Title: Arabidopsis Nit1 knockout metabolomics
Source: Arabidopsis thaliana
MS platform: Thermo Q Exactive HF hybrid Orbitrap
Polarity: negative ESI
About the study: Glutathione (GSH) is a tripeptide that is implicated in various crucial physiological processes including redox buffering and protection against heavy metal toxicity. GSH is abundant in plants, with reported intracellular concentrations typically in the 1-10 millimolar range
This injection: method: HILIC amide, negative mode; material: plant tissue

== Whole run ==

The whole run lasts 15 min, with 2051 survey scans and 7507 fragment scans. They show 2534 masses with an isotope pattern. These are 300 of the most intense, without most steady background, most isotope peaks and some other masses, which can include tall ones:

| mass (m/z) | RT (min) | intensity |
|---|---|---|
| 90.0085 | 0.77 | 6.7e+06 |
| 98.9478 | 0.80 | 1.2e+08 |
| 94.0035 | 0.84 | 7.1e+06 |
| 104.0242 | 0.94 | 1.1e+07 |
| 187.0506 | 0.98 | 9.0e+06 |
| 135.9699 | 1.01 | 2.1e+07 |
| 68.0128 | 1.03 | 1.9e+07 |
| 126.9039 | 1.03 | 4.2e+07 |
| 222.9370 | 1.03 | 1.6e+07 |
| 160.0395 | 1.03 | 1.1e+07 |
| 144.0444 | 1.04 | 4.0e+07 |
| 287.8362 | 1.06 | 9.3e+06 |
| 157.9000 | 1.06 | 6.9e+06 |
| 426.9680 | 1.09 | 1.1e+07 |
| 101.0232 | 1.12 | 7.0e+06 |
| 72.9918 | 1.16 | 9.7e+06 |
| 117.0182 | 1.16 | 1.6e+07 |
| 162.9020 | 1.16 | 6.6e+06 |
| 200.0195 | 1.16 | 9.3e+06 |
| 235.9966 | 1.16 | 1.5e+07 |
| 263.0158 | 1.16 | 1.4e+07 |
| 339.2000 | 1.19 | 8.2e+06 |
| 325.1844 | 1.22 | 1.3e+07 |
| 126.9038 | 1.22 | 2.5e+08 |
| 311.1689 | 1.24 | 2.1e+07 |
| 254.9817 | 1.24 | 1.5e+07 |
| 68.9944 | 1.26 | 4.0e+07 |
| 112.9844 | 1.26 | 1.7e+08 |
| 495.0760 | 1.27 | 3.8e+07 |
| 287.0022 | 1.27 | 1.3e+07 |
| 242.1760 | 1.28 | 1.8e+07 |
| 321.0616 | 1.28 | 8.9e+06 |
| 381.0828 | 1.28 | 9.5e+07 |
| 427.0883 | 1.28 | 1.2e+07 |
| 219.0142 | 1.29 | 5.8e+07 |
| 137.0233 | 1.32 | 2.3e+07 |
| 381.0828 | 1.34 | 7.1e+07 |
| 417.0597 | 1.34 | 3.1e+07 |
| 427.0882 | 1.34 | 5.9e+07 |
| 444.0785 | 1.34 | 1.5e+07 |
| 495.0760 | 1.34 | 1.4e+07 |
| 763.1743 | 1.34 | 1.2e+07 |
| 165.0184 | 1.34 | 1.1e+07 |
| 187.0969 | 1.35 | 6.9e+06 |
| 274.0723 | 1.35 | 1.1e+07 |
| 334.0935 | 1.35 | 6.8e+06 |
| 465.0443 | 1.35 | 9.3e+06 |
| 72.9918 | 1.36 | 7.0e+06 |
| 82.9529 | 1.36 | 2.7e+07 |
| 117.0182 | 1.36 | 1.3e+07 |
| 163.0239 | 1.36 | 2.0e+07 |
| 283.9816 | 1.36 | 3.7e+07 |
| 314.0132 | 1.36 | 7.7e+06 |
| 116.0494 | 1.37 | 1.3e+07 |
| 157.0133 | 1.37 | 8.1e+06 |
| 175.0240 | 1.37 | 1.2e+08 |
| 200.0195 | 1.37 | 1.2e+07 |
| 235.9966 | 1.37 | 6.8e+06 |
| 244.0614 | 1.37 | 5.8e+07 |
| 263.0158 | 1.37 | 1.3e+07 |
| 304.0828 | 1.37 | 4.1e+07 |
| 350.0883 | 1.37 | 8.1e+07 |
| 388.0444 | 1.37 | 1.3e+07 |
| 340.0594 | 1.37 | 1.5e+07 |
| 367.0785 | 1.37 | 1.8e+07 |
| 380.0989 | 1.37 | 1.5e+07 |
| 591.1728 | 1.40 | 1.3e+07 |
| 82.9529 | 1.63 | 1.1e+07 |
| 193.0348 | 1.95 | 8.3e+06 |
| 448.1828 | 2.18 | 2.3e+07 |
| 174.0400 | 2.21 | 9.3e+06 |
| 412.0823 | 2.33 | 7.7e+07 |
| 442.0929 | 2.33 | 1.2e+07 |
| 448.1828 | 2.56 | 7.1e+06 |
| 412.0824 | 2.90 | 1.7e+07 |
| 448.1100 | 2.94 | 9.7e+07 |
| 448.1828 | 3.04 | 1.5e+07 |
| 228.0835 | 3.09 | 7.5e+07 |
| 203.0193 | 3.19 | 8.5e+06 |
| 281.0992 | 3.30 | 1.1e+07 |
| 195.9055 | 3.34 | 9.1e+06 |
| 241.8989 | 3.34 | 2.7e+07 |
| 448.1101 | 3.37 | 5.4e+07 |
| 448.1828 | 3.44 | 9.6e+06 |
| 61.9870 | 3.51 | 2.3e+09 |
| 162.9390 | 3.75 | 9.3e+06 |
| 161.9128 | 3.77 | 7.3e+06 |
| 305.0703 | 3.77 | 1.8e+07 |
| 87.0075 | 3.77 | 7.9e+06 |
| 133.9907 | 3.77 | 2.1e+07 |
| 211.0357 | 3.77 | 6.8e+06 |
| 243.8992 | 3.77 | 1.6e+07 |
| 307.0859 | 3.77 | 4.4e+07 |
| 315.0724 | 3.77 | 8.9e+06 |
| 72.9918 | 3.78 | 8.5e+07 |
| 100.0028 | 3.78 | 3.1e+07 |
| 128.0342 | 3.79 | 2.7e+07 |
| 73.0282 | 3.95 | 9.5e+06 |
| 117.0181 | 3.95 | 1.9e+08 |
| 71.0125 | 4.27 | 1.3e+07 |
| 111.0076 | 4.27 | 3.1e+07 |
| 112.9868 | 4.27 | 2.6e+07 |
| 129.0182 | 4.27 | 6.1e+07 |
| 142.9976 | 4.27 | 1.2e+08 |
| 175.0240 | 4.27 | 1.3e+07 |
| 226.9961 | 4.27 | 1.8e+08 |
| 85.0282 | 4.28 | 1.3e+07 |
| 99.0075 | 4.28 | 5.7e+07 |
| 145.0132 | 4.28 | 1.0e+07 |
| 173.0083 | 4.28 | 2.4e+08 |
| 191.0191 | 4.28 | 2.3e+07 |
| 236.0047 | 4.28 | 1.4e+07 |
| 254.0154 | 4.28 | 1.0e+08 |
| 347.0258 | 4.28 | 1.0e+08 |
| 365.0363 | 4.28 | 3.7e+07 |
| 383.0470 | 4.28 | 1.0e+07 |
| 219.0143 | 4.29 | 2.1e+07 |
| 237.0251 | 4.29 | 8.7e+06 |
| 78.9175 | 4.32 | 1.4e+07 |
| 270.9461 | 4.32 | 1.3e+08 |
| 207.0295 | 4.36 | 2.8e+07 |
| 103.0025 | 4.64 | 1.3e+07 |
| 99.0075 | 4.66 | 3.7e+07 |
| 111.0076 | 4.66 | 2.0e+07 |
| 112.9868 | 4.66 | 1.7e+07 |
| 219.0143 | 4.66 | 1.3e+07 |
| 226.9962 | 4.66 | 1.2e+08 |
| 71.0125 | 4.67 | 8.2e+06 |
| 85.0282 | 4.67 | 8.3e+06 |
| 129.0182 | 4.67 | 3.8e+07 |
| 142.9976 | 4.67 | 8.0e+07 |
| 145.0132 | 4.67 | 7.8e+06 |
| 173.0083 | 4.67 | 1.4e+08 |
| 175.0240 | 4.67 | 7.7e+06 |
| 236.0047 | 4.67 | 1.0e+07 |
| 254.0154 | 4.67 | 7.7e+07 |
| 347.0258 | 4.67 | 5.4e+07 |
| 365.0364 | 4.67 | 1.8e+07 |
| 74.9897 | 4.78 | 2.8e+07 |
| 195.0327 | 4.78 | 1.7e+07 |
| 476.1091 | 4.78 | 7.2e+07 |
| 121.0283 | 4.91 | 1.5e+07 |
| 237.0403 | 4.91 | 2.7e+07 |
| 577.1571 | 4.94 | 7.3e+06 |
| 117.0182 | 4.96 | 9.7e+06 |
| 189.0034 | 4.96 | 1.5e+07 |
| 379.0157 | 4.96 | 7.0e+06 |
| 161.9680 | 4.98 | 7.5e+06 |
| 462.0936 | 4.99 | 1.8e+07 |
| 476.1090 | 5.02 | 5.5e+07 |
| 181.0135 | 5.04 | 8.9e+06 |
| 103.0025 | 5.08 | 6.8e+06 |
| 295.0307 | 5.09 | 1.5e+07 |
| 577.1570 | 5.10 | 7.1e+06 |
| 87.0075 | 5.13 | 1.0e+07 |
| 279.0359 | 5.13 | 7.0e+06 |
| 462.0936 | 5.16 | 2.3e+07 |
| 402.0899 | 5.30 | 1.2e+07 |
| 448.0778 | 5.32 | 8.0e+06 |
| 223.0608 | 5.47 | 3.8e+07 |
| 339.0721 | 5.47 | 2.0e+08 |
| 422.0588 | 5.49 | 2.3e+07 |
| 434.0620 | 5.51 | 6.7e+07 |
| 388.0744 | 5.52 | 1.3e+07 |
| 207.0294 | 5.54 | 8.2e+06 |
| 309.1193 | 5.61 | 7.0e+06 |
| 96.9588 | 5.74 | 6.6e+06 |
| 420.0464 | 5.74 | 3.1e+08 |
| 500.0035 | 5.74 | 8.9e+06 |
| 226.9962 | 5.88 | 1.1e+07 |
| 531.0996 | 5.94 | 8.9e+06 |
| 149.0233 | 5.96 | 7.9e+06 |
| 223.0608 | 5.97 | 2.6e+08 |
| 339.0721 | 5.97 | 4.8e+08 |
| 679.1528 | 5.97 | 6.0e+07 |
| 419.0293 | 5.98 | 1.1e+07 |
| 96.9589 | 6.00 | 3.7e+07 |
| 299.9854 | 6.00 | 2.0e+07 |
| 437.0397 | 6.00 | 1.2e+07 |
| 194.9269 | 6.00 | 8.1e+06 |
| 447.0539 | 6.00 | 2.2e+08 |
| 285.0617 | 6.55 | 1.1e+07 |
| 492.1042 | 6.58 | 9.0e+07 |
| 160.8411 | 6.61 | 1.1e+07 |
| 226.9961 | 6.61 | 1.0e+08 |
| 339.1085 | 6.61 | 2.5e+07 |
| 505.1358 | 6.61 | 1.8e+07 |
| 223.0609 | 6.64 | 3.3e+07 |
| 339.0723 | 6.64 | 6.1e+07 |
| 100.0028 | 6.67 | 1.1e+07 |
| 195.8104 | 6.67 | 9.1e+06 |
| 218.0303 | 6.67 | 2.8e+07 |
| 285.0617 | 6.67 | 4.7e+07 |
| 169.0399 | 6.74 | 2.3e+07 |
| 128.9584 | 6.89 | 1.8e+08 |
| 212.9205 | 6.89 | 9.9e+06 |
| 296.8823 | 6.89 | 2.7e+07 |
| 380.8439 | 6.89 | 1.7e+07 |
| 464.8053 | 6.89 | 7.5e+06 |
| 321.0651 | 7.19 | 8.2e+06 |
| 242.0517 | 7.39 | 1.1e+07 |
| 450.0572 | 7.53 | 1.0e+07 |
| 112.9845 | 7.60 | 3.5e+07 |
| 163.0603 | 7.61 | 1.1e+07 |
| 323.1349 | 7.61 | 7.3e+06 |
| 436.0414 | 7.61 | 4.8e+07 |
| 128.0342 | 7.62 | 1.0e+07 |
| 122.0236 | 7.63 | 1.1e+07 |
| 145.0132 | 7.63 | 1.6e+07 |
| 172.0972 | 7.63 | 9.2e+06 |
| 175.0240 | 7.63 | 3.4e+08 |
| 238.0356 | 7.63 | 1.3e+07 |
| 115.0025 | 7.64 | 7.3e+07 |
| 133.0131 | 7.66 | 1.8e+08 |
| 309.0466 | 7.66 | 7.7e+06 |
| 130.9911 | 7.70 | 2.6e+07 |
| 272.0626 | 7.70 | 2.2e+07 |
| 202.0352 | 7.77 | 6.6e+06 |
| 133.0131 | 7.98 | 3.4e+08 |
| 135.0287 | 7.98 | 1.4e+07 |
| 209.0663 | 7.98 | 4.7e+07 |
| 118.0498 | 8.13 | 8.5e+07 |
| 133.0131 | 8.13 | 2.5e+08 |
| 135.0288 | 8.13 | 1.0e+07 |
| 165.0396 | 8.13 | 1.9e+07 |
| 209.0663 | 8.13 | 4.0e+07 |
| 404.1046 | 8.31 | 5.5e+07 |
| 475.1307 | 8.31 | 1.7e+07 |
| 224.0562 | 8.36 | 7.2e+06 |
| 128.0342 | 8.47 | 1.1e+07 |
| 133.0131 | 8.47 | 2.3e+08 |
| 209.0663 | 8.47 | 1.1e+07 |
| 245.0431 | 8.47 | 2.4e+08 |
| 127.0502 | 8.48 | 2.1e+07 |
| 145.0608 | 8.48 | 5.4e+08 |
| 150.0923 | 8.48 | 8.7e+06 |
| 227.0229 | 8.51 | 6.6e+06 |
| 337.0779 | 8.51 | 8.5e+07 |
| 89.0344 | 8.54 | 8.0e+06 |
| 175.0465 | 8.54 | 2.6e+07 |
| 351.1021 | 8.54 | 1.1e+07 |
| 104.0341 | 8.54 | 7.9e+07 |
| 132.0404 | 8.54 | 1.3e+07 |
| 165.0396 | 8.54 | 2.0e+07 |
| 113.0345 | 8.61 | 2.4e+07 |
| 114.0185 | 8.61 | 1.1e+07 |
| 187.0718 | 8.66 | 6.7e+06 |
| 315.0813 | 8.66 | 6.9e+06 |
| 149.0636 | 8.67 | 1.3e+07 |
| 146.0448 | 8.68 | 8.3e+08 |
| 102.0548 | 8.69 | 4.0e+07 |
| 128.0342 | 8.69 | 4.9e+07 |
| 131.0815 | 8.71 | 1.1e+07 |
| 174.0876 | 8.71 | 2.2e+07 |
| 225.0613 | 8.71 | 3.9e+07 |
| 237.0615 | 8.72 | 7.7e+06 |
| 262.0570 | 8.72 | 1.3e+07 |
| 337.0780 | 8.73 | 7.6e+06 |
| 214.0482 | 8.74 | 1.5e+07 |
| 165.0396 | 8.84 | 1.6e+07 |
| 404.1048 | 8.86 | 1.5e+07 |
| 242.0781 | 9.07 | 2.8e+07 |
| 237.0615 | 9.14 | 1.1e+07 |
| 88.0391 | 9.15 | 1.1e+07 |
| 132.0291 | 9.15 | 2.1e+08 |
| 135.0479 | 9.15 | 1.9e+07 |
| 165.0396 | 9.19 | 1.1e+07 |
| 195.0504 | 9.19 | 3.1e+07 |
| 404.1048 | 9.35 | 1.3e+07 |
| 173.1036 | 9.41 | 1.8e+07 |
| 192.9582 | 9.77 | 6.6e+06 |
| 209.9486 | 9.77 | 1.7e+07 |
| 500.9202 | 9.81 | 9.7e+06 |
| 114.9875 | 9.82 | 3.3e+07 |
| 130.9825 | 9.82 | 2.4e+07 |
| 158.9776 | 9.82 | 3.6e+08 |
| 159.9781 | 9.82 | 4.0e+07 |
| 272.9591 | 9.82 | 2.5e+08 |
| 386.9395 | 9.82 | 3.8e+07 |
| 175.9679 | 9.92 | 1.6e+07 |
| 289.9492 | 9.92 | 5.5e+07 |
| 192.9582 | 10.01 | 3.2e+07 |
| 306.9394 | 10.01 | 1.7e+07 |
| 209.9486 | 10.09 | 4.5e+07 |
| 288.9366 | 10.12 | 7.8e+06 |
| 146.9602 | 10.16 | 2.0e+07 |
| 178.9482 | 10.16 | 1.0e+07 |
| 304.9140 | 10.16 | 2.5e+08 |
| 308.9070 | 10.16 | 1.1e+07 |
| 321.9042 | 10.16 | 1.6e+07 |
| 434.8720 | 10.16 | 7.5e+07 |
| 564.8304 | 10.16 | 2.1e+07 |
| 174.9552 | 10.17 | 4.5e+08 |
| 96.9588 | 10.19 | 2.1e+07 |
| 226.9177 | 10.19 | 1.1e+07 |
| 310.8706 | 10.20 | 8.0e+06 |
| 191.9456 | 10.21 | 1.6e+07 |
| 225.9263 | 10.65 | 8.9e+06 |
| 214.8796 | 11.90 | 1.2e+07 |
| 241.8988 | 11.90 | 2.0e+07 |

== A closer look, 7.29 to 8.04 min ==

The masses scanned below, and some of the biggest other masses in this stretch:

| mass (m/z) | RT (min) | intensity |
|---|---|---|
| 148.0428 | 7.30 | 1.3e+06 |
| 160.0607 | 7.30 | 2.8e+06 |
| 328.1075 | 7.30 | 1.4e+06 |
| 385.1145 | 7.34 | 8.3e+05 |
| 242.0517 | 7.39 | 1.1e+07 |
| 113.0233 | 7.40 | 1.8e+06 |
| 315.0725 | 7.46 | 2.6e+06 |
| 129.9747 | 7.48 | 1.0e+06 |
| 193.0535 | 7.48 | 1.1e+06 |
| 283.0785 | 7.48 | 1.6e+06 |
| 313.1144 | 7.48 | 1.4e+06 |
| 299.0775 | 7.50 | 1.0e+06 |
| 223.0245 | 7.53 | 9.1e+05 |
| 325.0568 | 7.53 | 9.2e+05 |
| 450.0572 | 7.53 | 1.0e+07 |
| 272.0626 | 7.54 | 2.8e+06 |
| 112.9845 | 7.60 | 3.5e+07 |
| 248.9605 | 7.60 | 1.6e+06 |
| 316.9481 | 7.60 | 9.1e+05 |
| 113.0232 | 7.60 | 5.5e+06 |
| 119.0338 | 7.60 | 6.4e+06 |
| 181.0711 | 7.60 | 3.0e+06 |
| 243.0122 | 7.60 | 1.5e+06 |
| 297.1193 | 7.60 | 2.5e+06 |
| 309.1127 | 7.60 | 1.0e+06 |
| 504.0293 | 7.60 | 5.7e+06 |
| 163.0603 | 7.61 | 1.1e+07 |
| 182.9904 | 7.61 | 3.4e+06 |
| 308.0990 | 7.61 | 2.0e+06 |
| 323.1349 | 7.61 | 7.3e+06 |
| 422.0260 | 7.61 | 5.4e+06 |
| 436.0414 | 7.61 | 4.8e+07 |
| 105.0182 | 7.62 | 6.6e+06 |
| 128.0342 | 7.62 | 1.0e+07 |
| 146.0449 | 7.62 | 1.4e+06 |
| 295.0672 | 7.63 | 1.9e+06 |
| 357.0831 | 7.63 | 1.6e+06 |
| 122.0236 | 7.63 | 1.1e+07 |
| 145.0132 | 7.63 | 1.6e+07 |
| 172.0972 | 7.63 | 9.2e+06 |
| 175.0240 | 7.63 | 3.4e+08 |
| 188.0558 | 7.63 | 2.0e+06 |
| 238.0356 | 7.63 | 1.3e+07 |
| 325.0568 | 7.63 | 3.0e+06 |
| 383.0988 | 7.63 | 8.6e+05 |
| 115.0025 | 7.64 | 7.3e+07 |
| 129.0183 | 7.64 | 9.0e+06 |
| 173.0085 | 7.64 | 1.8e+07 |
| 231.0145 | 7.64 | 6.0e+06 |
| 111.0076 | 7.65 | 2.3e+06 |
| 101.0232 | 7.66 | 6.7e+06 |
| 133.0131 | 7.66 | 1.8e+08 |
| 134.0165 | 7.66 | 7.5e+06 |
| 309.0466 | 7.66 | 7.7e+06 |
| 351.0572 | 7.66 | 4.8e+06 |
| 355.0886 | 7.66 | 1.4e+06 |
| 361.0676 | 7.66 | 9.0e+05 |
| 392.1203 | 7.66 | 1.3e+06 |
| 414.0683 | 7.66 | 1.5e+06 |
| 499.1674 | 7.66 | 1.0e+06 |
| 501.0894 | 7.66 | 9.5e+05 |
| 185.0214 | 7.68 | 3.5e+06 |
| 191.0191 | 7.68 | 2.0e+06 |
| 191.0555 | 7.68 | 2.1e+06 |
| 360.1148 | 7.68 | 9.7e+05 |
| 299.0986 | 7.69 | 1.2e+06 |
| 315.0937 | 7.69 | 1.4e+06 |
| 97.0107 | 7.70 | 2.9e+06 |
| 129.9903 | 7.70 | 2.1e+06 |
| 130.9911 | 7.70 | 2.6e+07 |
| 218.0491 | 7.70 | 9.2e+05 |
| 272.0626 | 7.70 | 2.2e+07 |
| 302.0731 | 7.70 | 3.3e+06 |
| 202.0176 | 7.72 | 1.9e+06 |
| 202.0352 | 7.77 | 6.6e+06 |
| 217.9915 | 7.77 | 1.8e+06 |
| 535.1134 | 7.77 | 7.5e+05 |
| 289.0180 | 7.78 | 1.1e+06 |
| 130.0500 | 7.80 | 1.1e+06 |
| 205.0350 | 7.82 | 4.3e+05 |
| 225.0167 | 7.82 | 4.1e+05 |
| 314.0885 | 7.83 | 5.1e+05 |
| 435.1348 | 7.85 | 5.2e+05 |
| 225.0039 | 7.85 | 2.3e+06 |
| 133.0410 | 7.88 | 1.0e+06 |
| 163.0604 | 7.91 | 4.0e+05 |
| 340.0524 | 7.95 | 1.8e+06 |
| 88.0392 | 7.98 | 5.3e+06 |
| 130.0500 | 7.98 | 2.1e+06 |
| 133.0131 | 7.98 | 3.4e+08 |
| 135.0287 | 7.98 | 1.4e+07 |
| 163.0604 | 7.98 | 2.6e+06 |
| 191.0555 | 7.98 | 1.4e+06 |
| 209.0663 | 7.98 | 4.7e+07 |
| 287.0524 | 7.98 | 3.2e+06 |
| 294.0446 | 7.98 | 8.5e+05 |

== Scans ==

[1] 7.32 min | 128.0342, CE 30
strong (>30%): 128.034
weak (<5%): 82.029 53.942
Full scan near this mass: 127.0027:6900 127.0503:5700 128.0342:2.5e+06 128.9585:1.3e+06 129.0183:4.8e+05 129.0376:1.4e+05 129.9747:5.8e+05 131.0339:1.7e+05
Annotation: The ion is C5H6NO3-. Possibly formed in the source. Confidence 1.00.
Peak assignments:
- 128.034 C5H6NO3- precursor
- 82.029 C4H4NO- (CH2O2 lost)

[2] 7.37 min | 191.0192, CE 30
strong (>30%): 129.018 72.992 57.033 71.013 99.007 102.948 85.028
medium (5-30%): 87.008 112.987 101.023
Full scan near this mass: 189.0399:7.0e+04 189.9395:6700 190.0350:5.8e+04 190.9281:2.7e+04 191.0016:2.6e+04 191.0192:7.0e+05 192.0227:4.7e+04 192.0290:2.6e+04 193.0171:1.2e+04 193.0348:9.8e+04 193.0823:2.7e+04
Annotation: The ion is C6H7O7-. Confidence 1.00.
Peak assignments:
- 129.018 C5H5O4- (CH2O3 lost)
- 112.987 C4HO4- (C2H6O3 lost)
- 101.023 C4H5O3- (C2H2O4 lost)
- 99.007 C4H3O3- (C2H4O4 lost)
- 87.008 C3H3O3-
- 85.028 C4H5O2-
- 72.992 C2HO3-
- 71.013 C3H3O2-
- 57.033 C3H5O-

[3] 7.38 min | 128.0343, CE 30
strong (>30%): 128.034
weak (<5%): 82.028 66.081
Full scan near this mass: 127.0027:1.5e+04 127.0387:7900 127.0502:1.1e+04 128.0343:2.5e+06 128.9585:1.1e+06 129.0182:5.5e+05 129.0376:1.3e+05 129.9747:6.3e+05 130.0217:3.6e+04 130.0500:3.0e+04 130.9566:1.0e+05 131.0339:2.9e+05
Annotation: The ion is C5H6NO3-. Confidence 1.00.
Peak assignments:
- 128.034 C5H6NO3- precursor
- 82.028 C4H4NO- (CH2O2 lost)

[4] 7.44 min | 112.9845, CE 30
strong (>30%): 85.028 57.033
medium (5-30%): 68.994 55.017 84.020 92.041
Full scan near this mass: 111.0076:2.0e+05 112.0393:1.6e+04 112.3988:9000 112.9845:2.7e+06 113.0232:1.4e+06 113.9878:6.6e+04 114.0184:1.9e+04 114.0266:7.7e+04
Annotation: The ion is C2F3O2-. Much of the strong signal is not assigned to this ion.

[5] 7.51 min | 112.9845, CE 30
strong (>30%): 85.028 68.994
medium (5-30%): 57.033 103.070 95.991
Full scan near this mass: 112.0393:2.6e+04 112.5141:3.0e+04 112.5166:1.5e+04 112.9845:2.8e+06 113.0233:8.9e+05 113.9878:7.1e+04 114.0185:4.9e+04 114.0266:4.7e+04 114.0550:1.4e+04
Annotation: The ion is C2F3O2-. Much of the strong signal is not assigned to this ion.

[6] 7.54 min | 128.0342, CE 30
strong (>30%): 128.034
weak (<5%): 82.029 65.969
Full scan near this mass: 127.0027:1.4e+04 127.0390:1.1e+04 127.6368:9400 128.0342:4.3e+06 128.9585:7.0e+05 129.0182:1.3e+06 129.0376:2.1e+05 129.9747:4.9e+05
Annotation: The ion is C5H6NO3-. Confidence 0.92.
Peak assignments:
- 128.034 C5H6NO3- precursor
- 82.029 C4H4NO- (CH2O2 lost)

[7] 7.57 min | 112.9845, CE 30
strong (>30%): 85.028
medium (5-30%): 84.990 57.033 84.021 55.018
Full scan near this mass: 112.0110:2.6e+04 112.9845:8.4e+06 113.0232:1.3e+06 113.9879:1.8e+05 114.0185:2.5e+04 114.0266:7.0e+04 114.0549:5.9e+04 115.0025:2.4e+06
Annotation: The ion is C2F3O2-. Much of the strong signal is not assigned to this ion.

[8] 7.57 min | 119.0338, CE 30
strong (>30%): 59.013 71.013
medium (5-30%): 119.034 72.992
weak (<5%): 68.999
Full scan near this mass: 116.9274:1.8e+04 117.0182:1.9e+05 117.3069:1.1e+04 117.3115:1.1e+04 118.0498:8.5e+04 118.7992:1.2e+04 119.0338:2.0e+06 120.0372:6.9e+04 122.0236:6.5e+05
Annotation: The ion is C4H7O4-. Confidence 0.92.
Peak assignments:
- 119.034 C4H7O4- precursor
- 72.992 C2HO3- (C2H6O lost)
- 71.013 C3H3O2- (CH4O2 lost)
- 59.013 C2H3O2- (C2H4O2 lost)

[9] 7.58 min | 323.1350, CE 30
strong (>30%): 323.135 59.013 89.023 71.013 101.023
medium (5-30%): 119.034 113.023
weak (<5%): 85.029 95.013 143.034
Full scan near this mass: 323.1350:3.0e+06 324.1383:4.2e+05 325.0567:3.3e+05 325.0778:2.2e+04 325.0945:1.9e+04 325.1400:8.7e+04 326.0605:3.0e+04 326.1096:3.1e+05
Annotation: Tentative formulas, best first: C13H23O9-, score 0.87. Under C13H23O9-: assigned ions: 143.034 C6H7O4-, 119.034 C4H7O4-, 113.023 C5H5O3-, 101.023 C4H5O3-, 95.013 C5H3O2-, 89.023 C3H5O3-, 85.029 C4H5O2-, 71.013 C3H3O2-, 59.013 C2H3O2-. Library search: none.

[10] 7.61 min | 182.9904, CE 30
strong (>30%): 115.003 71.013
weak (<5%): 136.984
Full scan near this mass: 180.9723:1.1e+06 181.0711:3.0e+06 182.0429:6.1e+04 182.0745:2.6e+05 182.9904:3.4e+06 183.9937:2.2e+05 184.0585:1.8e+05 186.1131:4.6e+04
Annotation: Ion formula probably C5H4NaO6-. This ion alone may not settle the call. Confidence 0.69.
Peak assignments:
- 115.003 C4H3O4- (CHNaO2 lost)
- 71.013 C3H3O2-

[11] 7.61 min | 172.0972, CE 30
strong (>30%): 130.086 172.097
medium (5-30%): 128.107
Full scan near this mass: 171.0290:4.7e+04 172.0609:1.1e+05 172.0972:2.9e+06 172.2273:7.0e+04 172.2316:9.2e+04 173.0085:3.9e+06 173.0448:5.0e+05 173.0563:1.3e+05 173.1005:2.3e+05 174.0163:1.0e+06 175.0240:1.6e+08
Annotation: [M-H]- of C8H15NO3; a weak lead is N-acetyl-l-leucine, CC(=O)NC(CC(C)C)C(=O)O or something close to it. Confidence 0.52. Likely class: Carboxylic acids and derivatives.
Peak assignments:
- 172.097 C8H14NO3- precursor
- 130.086 C6H12NO2- (C2H2O lost)
- 128.107 C7H14NO- (CO2 lost)

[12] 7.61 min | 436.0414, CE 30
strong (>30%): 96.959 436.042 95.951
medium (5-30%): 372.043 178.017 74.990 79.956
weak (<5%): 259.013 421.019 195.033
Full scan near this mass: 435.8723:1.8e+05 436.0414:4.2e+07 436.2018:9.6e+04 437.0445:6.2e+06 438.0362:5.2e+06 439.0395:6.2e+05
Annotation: Level 2: Glucoraphanin | C12H23NO10S3 | [M-H]- | CS(=O)CCCCC(=NOS(=O)(=O)O)SC1OC(CO)C(O)C(O)C1O. Compound class: Organooxygen compounds.
Peak assignments:
- 436.042 C12H22NO10S3- precursor
- 178.017 C5H8NO4S-
- 96.959 HO4S- hydrogen sulfate
- 74.990 C2H3OS-

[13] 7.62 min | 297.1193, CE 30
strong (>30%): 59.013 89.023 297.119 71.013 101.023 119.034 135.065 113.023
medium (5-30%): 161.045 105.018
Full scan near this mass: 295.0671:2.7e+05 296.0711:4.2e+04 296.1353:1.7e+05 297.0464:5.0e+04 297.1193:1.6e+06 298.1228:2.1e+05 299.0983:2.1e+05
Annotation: Mass differences fit C6H10O5 to 135.065. Tentative formulas, best first: C11H21O9-, score 0.86. Under C11H21O9-: fragments: 161.045 C6H9O5-, 135.065 C5H11O4-, 119.034 C4H7O4-, 113.023 C5H5O3-, 105.018 C3H5O4-, 101.023 C4H5O3-, 89.023 C3H5O3-, 71.013 C3H3O2-, 59.013 C2H3O2-. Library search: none.

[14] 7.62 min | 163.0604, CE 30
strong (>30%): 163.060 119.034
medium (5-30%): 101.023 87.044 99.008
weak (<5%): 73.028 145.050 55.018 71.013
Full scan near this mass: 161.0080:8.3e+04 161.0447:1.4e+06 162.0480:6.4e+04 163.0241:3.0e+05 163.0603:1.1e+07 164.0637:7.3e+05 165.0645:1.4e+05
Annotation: Ion formula probably C6H11O5-. Confidence 0.83.
Peak assignments:
- 163.060 C6H11O5- precursor
- 119.034 C4H7O4- (C2H4O lost)
- 101.023 C4H5O3- (C2H6O2 lost)
- 99.008 C4H3O3-
- 87.044 C4H7O2- (C2H4O3 lost)
- 73.028 C3H5O2- (C3H6O3 lost)

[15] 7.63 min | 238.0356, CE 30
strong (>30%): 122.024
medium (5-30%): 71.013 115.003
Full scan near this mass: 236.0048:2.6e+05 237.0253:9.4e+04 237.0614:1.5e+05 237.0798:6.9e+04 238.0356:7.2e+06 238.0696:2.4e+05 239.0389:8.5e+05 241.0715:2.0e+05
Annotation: Ion C10H8NO6-, likely [M-H]- of C10H9NO6; structure open. Confidence 1.00.
Peak assignments:
- 122.024 C6H4NO2-
- 115.003 C4H3O4-
- 71.013 C3H3O2-

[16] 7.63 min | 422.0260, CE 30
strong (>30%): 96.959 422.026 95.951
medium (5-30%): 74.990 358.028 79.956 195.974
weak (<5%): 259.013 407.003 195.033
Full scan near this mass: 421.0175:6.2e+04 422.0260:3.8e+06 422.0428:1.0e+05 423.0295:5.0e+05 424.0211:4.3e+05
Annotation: Neutral formula C11H21NO10S3 ([M-H]-); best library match Glucoiberin, SMILES CS(=O)CCCC(=NOS(=O)(=O)O)SC1OC(CO)C(O)C(O)C1O. Compound class: Organooxygen compounds.
Peak assignments:
- 422.026 C11H20NO10S3- precursor
- 195.974 C4H6NO4S2-
- 96.959 HO4S- hydrogen sulfate
- 74.990 C2H3OS-

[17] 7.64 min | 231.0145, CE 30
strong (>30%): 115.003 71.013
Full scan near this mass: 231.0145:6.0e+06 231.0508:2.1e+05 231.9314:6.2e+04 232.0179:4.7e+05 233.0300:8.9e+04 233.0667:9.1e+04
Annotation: The ion is C8H7O8-. Confidence 1.00.
Peak assignments:
- 115.003 C4H3O4-
- 71.013 C3H3O2-

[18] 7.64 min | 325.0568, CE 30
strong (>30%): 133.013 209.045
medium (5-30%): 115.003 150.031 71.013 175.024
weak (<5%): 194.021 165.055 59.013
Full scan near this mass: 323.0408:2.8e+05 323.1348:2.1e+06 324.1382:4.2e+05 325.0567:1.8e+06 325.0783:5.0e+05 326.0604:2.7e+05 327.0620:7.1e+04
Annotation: The ion is C14H13O9-. Confidence 1.00. Likely class: Cinnamic acids and derivatives.
Peak assignments:
- 175.024 C6H7O6-
- 133.013 C4H5O5-
- 115.003 C4H3O4-
- 71.013 C3H3O2-

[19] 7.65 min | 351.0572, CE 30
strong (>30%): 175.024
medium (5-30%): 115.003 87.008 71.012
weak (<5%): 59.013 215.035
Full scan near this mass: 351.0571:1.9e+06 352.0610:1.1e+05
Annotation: The ion is C12H15O12-. Confidence 1.00. Likely class: Dihydrofurans.
Peak assignments:
- 175.024 C6H7O6-
- 115.003 C4H3O4-
- 87.008 C3H3O3-
- 71.012 C3H3O2-
- 59.013 C2H3O2-

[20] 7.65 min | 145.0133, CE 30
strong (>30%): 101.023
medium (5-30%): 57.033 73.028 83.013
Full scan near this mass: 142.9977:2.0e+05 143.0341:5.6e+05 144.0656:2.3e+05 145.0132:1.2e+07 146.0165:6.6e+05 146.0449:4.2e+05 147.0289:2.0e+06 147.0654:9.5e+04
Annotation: The ion is C5H5O5-. Confidence 1.00.
Peak assignments:
- 101.023 C4H5O3- (CO2 lost)
- 83.013 C4H3O2- (CH2O3 lost)
- 73.028 C3H5O2- (C2O3 lost)
- 57.033 C3H5O- (C2O4 lost)

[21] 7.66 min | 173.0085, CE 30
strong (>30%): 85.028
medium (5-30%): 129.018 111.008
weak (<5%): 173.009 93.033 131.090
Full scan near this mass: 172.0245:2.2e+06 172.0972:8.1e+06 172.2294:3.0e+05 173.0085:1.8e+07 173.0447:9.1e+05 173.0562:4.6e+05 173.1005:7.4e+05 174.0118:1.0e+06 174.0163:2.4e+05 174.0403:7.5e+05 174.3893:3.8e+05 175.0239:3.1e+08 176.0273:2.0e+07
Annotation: Likely Aconitic acid, O=C(O)C=C(CC(=O)O)C(=O)O (C6H6O6, [M-H]-). Confidence 0.88. Likely class: Carboxylic acids and derivatives.
Peak assignments:
- 173.009 C6H5O6- precursor
- 129.018 C5H5O4- (CO2 lost)
- 111.008 C5H3O3- (CH2O3 lost)
- 85.028 C4H5O2- (C2O4 lost)
Possible structures for C6H6O6 [M-H]- (probability):
- Aconitic acid, O=C(O)C=C(CC(=O)O)C(=O)O, p=88%
- something else, p=12%

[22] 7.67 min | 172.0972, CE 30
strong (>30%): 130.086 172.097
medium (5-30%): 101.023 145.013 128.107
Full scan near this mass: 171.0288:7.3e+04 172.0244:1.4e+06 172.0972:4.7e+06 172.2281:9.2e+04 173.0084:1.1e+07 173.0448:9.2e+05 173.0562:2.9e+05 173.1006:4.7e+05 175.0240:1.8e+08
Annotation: [M-H]- of C8H15NO3; a weak lead is N-acetyl-l-leucine, CC(=O)NC(CC(C)C)C(=O)O or something close to it. Confidence 0.51. Likely class: Carboxylic acids and derivatives.
Peak assignments:
- 172.097 C8H14NO3- precursor
- 130.086 C6H12NO2- (C2H2O lost)
- 128.107 C7H14NO- (CO2 lost)
- 101.023 C4H5O3- (C4H9N lost)

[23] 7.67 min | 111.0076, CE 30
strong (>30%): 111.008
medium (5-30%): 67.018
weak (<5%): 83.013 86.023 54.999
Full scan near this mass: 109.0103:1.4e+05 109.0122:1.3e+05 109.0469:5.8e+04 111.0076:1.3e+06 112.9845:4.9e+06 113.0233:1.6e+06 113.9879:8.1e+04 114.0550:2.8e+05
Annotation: Ion C5H3O3-, likely [M-H]- of C5H4O3; structure open. Confidence 0.89.
Peak assignments:
- 111.008 C5H3O3- precursor
- 83.013 C4H3O2- (CO lost)
- 67.018 C4H3O- (CO2 lost)
Possible structures for C5H4O3 [M-H]- (probability):
- Itaconic anhydride, C=C1CC(=O)OC1=O, p=6%
- 5-oxo-2H-furan-3-carbaldehyde, O=CC1=CC(=O)OC1, p=5%
- 3-Furoic acid, O=C(O)c1ccoc1, p=5%
- 5-methylideneoxolane-2,4-dione, C=C1OC(=O)CC1=O, p=4%
- something else, p=80%

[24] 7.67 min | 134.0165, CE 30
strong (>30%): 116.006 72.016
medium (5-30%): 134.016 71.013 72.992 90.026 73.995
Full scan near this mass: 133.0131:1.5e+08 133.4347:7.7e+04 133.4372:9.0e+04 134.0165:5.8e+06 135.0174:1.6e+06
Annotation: Mass differences fit H2O to 116.006. No formula scored well. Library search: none.

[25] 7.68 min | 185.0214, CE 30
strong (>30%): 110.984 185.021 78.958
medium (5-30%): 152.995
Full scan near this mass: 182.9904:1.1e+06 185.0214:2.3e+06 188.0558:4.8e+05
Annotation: The ion is C4H10O6P-. Confidence 1.00. Likely class: Organic phosphoric acids and derivatives.
Peak assignments:
- 185.021 C4H10O6P- precursor
- 152.995 C3H6O5P- (CH4O lost)
- 110.984 CH4O4P- (C3H6O2 lost)
- 78.958 O3P-

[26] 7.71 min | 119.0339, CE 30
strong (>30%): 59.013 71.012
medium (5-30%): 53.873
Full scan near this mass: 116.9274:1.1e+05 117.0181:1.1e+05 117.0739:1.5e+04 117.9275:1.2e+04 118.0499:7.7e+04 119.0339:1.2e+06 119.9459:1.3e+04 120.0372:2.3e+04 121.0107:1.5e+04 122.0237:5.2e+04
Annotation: Comes out with scan 14, which has this ion among its fragments, so it may be a piece formed before the scan. From this scan alone: The ion is C4H7O4-. Confidence 0.92.
Peak assignments:
- 71.012 C3H3O2- (CH4O2 lost)
- 59.013 C2H3O2- (C2H4O2 lost)

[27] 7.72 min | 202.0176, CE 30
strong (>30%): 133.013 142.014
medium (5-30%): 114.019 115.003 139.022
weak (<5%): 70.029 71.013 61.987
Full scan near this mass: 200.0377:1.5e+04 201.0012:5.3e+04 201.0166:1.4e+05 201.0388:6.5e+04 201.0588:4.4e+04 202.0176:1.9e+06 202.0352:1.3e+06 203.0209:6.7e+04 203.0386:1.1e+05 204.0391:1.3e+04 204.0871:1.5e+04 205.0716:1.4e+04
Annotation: Small ions: 142.014 C5H4NO4-, 115.003 C4H3O4-, 114.019 C4H4NO3-. No formula scored well. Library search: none.

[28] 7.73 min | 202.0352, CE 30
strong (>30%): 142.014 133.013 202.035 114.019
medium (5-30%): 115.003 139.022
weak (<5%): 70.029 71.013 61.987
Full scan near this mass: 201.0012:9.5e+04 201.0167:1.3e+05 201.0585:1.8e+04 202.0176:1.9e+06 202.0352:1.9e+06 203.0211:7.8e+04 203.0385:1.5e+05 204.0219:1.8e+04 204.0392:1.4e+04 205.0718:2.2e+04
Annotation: Ion formula probably C7H8NO6-. This scan alone may not settle the call. Confidence 0.72. The spectrum may be mixed.
Peak assignments:
- 202.035 C7H8NO6- precursor
- 142.014 C5H4NO4- (C2H4O2 lost)
- 133.013 C4H5O5- (C3H3NO lost)
- 115.003 C4H3O4- (C3H5NO2 lost)
- 114.019 C4H4NO3- (C3H4O3 lost)

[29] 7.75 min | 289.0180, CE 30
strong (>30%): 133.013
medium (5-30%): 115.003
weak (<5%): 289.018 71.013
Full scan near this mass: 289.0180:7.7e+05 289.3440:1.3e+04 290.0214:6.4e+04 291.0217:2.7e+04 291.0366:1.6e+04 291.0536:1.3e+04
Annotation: Ion formula probably C10H9O10-. Confidence 0.56.
Peak assignments:
- 289.018 C10H9O10- precursor
- 133.013 C4H5O5-
- 115.003 C4H3O4-
Possible structures for C10H10O10 [M-H]- (probability):
- O=CCC1(O)CC(=O)OC(C(=O)O)CC(=O)OOC1=O, p=10%
- 1,4,7,10,13-pentaoxacyclopentadecane-2,5,8,11,14-pentone, O=C1COC(=O)COC(=O)COC(=O)COC(=O)CO1, p=4%
- something else, p=86%

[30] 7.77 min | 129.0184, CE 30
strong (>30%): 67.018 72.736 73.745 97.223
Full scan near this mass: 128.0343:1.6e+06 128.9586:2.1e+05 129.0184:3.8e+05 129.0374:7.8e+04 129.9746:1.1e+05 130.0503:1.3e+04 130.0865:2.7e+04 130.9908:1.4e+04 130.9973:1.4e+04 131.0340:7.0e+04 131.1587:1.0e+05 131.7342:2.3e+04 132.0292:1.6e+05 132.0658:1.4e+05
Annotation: The ion is C5H5O4-. This scan alone may not settle the call.

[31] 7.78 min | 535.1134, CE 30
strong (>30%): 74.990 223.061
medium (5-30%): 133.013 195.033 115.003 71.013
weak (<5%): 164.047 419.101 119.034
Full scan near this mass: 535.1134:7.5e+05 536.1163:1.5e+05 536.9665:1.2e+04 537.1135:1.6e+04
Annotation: Small ions: 115.003 C4H3O4-, 71.013 C3H3O2-. Tentative formulas, best first: C21H27O14S-, score 0.17. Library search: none.

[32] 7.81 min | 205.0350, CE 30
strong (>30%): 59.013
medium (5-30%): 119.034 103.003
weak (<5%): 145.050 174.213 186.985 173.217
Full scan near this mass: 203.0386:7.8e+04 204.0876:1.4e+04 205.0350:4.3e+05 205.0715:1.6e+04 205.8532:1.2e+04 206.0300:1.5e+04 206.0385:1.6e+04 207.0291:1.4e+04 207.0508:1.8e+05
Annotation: Ion C7H9O7-, likely [M-H]- of C7H10O7; structure open. Confidence 0.94.
Peak assignments:
- 119.034 C4H7O4- (C3H2O3 lost)
- 103.003 C3H3O4-
- 59.013 C2H3O2-

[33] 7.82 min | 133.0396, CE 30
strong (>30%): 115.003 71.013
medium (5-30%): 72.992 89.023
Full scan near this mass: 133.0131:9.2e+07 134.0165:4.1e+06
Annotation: No formula scored well. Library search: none. The spectrum may be mixed.

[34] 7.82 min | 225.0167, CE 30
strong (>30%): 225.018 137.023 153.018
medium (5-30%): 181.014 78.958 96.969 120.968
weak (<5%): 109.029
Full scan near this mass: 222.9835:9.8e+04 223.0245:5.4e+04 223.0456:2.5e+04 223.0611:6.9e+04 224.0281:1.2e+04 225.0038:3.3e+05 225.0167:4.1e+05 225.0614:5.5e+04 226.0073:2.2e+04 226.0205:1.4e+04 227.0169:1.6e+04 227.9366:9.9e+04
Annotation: Mass differences fit C6H10O4 to 78.958. Tentative formulas, best first: C8H5N2O6-, score 0.12. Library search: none.

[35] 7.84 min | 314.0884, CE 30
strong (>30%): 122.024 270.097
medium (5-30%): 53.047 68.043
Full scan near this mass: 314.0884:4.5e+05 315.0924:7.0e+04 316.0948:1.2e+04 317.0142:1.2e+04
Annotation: The ion is C13H16NO8-. Confidence 0.92.
Peak assignments:
- 270.097 C12H16NO6- (CO2 lost)
- 122.024 C6H4NO2-

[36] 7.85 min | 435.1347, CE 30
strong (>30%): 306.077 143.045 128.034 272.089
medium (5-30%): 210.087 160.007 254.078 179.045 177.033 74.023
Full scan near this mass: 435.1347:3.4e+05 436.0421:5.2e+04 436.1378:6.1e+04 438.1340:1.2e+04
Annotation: [M-H]- of C19H24N4O6S; a weak lead is NC(CCC(=O)NC(CSCc1c[nH]c2ccccc12)C(=O)NCC(=O)O)C(=O)O or something close to it. Confidence 0.68. Likely class: Carboxylic acids and derivatives.
Peak assignments:
- 306.077 C15H16NO4S-
- 210.087 C9H12N3O3-
- 179.045 C8H7N2O3-
- 160.007 C5H6NO3S-
- 143.045 C5H7N2O3-
- 128.034 C5H6NO3-
- 74.023 C2H4NO2-

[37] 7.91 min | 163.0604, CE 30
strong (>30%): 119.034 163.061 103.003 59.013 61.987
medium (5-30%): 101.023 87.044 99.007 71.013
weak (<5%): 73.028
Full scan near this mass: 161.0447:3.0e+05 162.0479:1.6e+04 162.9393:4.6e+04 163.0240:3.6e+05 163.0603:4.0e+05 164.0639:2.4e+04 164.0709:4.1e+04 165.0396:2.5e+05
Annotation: Ion formula probably C6H11O5-. Confidence 0.83. The spectrum may be mixed.
Peak assignments:
- 163.061 C6H11O5- precursor
- 119.034 C4H7O4- (C2H4O lost)
- 103.003 C3H3O4- (C3H8O lost)
- 101.023 C4H5O3- (C2H6O2 lost)
- 99.007 C4H3O3-
- 87.044 C4H7O2- (C2H4O3 lost)
- 73.028 C3H5O2- (C3H6O3 lost)
- 71.013 C3H3O2- (C3H8O3 lost)
- 59.013 C2H3O2-

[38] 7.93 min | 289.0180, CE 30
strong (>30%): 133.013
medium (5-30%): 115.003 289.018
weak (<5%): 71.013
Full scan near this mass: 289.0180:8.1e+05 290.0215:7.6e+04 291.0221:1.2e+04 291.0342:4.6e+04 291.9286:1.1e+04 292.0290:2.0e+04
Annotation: Ion formula probably C10H9O10-. Confidence 0.56.
Peak assignments:
- 289.018 C10H9O10- precursor
- 133.013 C4H5O5-
- 115.003 C4H3O4-
Possible structures for C10H10O10 [M-H]- (probability):
- O=CCC1(O)CC(=O)OC(C(=O)O)CC(=O)OOC1=O, p=10%
- 1,4,7,10,13-pentaoxacyclopentadecane-2,5,8,11,14-pentone, O=C1COC(=O)COC(=O)COC(=O)COC(=O)CO1, p=4%
- something else, p=86%

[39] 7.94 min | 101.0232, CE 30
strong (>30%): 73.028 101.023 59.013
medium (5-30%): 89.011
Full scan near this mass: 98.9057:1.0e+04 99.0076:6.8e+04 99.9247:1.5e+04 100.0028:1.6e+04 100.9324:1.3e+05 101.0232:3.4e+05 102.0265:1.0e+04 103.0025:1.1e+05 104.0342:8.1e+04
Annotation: Ion formula probably C4H5O3-. Confidence 0.90.
Peak assignments:
- 101.023 C4H5O3- precursor
- 73.028 C3H5O2- (CO lost)
- 59.013 C2H3O2- (C2H2O lost)

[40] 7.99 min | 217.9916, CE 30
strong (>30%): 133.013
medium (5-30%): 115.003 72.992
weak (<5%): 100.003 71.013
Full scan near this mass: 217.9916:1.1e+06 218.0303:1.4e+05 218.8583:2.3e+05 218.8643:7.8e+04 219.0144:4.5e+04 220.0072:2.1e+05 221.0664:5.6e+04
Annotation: Small ions: 115.003 C4H3O4-, 72.992 C2HO3-. No formula scored well. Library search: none.

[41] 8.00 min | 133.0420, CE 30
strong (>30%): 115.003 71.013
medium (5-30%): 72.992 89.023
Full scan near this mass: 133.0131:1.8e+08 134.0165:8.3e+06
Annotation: No formula scored well. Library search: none. The spectrum may be mixed.

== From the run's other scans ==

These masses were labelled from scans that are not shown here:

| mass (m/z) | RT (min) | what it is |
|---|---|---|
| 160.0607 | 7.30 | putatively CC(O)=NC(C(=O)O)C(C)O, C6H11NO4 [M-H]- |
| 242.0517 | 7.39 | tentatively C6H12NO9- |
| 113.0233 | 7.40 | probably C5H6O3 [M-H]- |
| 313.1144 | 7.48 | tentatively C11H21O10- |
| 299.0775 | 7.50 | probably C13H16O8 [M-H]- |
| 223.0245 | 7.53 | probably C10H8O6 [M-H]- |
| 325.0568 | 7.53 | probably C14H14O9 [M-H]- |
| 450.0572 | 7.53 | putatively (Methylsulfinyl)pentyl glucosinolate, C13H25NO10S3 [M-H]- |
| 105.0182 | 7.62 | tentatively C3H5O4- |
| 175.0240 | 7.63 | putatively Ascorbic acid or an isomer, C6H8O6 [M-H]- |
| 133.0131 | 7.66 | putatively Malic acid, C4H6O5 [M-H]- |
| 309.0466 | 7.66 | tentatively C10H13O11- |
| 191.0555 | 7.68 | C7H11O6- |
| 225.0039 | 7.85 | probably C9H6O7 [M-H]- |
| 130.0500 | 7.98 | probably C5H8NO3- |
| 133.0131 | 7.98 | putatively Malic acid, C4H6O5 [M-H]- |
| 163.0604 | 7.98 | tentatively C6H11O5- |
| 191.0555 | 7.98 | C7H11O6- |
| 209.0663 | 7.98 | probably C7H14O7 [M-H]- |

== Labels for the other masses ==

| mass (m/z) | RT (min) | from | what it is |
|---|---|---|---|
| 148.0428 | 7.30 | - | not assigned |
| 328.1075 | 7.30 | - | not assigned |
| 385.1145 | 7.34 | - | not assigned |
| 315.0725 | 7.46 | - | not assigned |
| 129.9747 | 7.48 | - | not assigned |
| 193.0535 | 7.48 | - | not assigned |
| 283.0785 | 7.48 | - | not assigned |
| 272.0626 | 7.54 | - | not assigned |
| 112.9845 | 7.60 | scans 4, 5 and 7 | probably C2F3O2- (the spectrum may be mixed) |
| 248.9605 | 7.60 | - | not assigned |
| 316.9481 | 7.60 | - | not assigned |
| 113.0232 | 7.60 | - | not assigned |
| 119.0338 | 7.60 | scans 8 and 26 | C4H7O4- |
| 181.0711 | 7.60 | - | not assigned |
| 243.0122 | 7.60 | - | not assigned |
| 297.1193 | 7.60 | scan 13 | not assigned |
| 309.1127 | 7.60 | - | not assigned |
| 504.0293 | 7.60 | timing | probably [M-H+HCOONa]- of the molecule that gives 436.0414 (putatively Glucoraphanin) |
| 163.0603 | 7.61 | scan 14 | tentatively C6H11O5- |
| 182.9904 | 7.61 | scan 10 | tentatively C5H4NaO6- |
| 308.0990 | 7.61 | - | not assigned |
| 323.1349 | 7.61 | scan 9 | not assigned |
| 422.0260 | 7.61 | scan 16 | putatively Glucoiberin, C11H21NO10S3 [M-H]- |
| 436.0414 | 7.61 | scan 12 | putatively Glucoraphanin, C12H23NO10S3 [M-H]- |
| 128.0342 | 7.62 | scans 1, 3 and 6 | C5H6NO3- |
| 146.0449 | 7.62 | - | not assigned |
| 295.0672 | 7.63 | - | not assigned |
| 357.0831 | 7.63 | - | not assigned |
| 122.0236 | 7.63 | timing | probably an in-source fragment of the molecule that gives 238.0356 (C10H9NO6) |
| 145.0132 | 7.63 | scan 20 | C5H5O5- |
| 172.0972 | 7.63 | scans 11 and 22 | tentatively N-acetyl-l-leucine or an isomer, C8H15NO3 [M-H]- |
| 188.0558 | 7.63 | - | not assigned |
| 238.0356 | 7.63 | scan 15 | probably C10H9NO6 [M-H]- |
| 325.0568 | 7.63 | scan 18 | C14H13O9- |
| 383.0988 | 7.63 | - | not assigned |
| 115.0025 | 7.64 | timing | probably [M-H-H2O]- of the molecule that gives 133.0131 (putatively Malic acid) |
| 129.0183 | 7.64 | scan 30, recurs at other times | probably C5H5O4- (perhaps background, or a peak's tail) |
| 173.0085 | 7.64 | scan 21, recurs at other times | likely Aconitic acid, C6H6O6 [M-H]- (perhaps background, or a peak's tail) |
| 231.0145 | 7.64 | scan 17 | C8H7O8- |
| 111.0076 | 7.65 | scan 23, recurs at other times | probably C5H4O3 [M-H]- (perhaps background, or a peak's tail) |
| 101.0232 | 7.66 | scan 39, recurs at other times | tentatively C4H5O3- (perhaps background, or a peak's tail) |
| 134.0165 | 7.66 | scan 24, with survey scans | probably an isotope peak of 133.0131 |
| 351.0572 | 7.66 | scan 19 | C12H15O12- |
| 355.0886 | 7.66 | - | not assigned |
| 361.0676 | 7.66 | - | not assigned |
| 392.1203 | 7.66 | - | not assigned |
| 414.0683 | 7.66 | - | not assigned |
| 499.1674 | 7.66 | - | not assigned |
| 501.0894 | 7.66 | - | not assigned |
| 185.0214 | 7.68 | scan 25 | C4H10O6P- |
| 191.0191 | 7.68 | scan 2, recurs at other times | C6H7O7- (perhaps background, or a peak's tail) |
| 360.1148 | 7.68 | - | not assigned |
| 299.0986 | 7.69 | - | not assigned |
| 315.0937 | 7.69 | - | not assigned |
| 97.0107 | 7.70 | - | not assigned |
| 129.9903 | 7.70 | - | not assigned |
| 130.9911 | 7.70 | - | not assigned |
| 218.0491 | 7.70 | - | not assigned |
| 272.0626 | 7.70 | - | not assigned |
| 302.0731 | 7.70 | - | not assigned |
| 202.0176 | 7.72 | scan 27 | not assigned |
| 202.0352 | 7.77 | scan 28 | tentatively C7H8NO6- (the spectrum may be mixed) |
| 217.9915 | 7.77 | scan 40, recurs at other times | not assigned (perhaps background, or a peak's tail) |
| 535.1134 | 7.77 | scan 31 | not assigned |
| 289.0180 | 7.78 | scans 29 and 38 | tentatively C10H9O10- |
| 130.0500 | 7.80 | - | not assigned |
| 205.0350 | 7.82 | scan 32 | probably C7H10O7 [M-H]- |
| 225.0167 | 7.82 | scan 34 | not assigned |
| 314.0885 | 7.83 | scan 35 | C13H16NO8- |
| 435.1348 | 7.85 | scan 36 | tentatively NC(CCC(=O)NC(CSCc1c[nH]c2ccccc12)C(=O)NCC(=O)O)C(=O)O or an isomer, C19H24N4O6S [M-H]- |
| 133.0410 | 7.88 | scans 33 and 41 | not assigned |
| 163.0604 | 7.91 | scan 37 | tentatively C6H11O5- (the spectrum may be mixed) |
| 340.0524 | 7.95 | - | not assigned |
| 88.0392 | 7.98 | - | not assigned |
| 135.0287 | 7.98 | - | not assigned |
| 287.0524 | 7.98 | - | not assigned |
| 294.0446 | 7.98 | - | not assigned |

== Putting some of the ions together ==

- At 7.61 min, 2 masses probably come from one molecule, putatively Glucoraphanin (C12H23NO10S3): 436.0414 [M-H]- and 504.0293 [M-H+HCOONa]-.
- At 7.63 min, 2 masses probably come from one molecule, C10H9NO6: 238.0356 [M-H]- and 122.0236 fragment.
- At 7.66 min, 2 masses probably come from one molecule, putatively Malic acid (C4H6O5): 133.0131 [M-H]- and 115.0025 [M-H-H2O]-.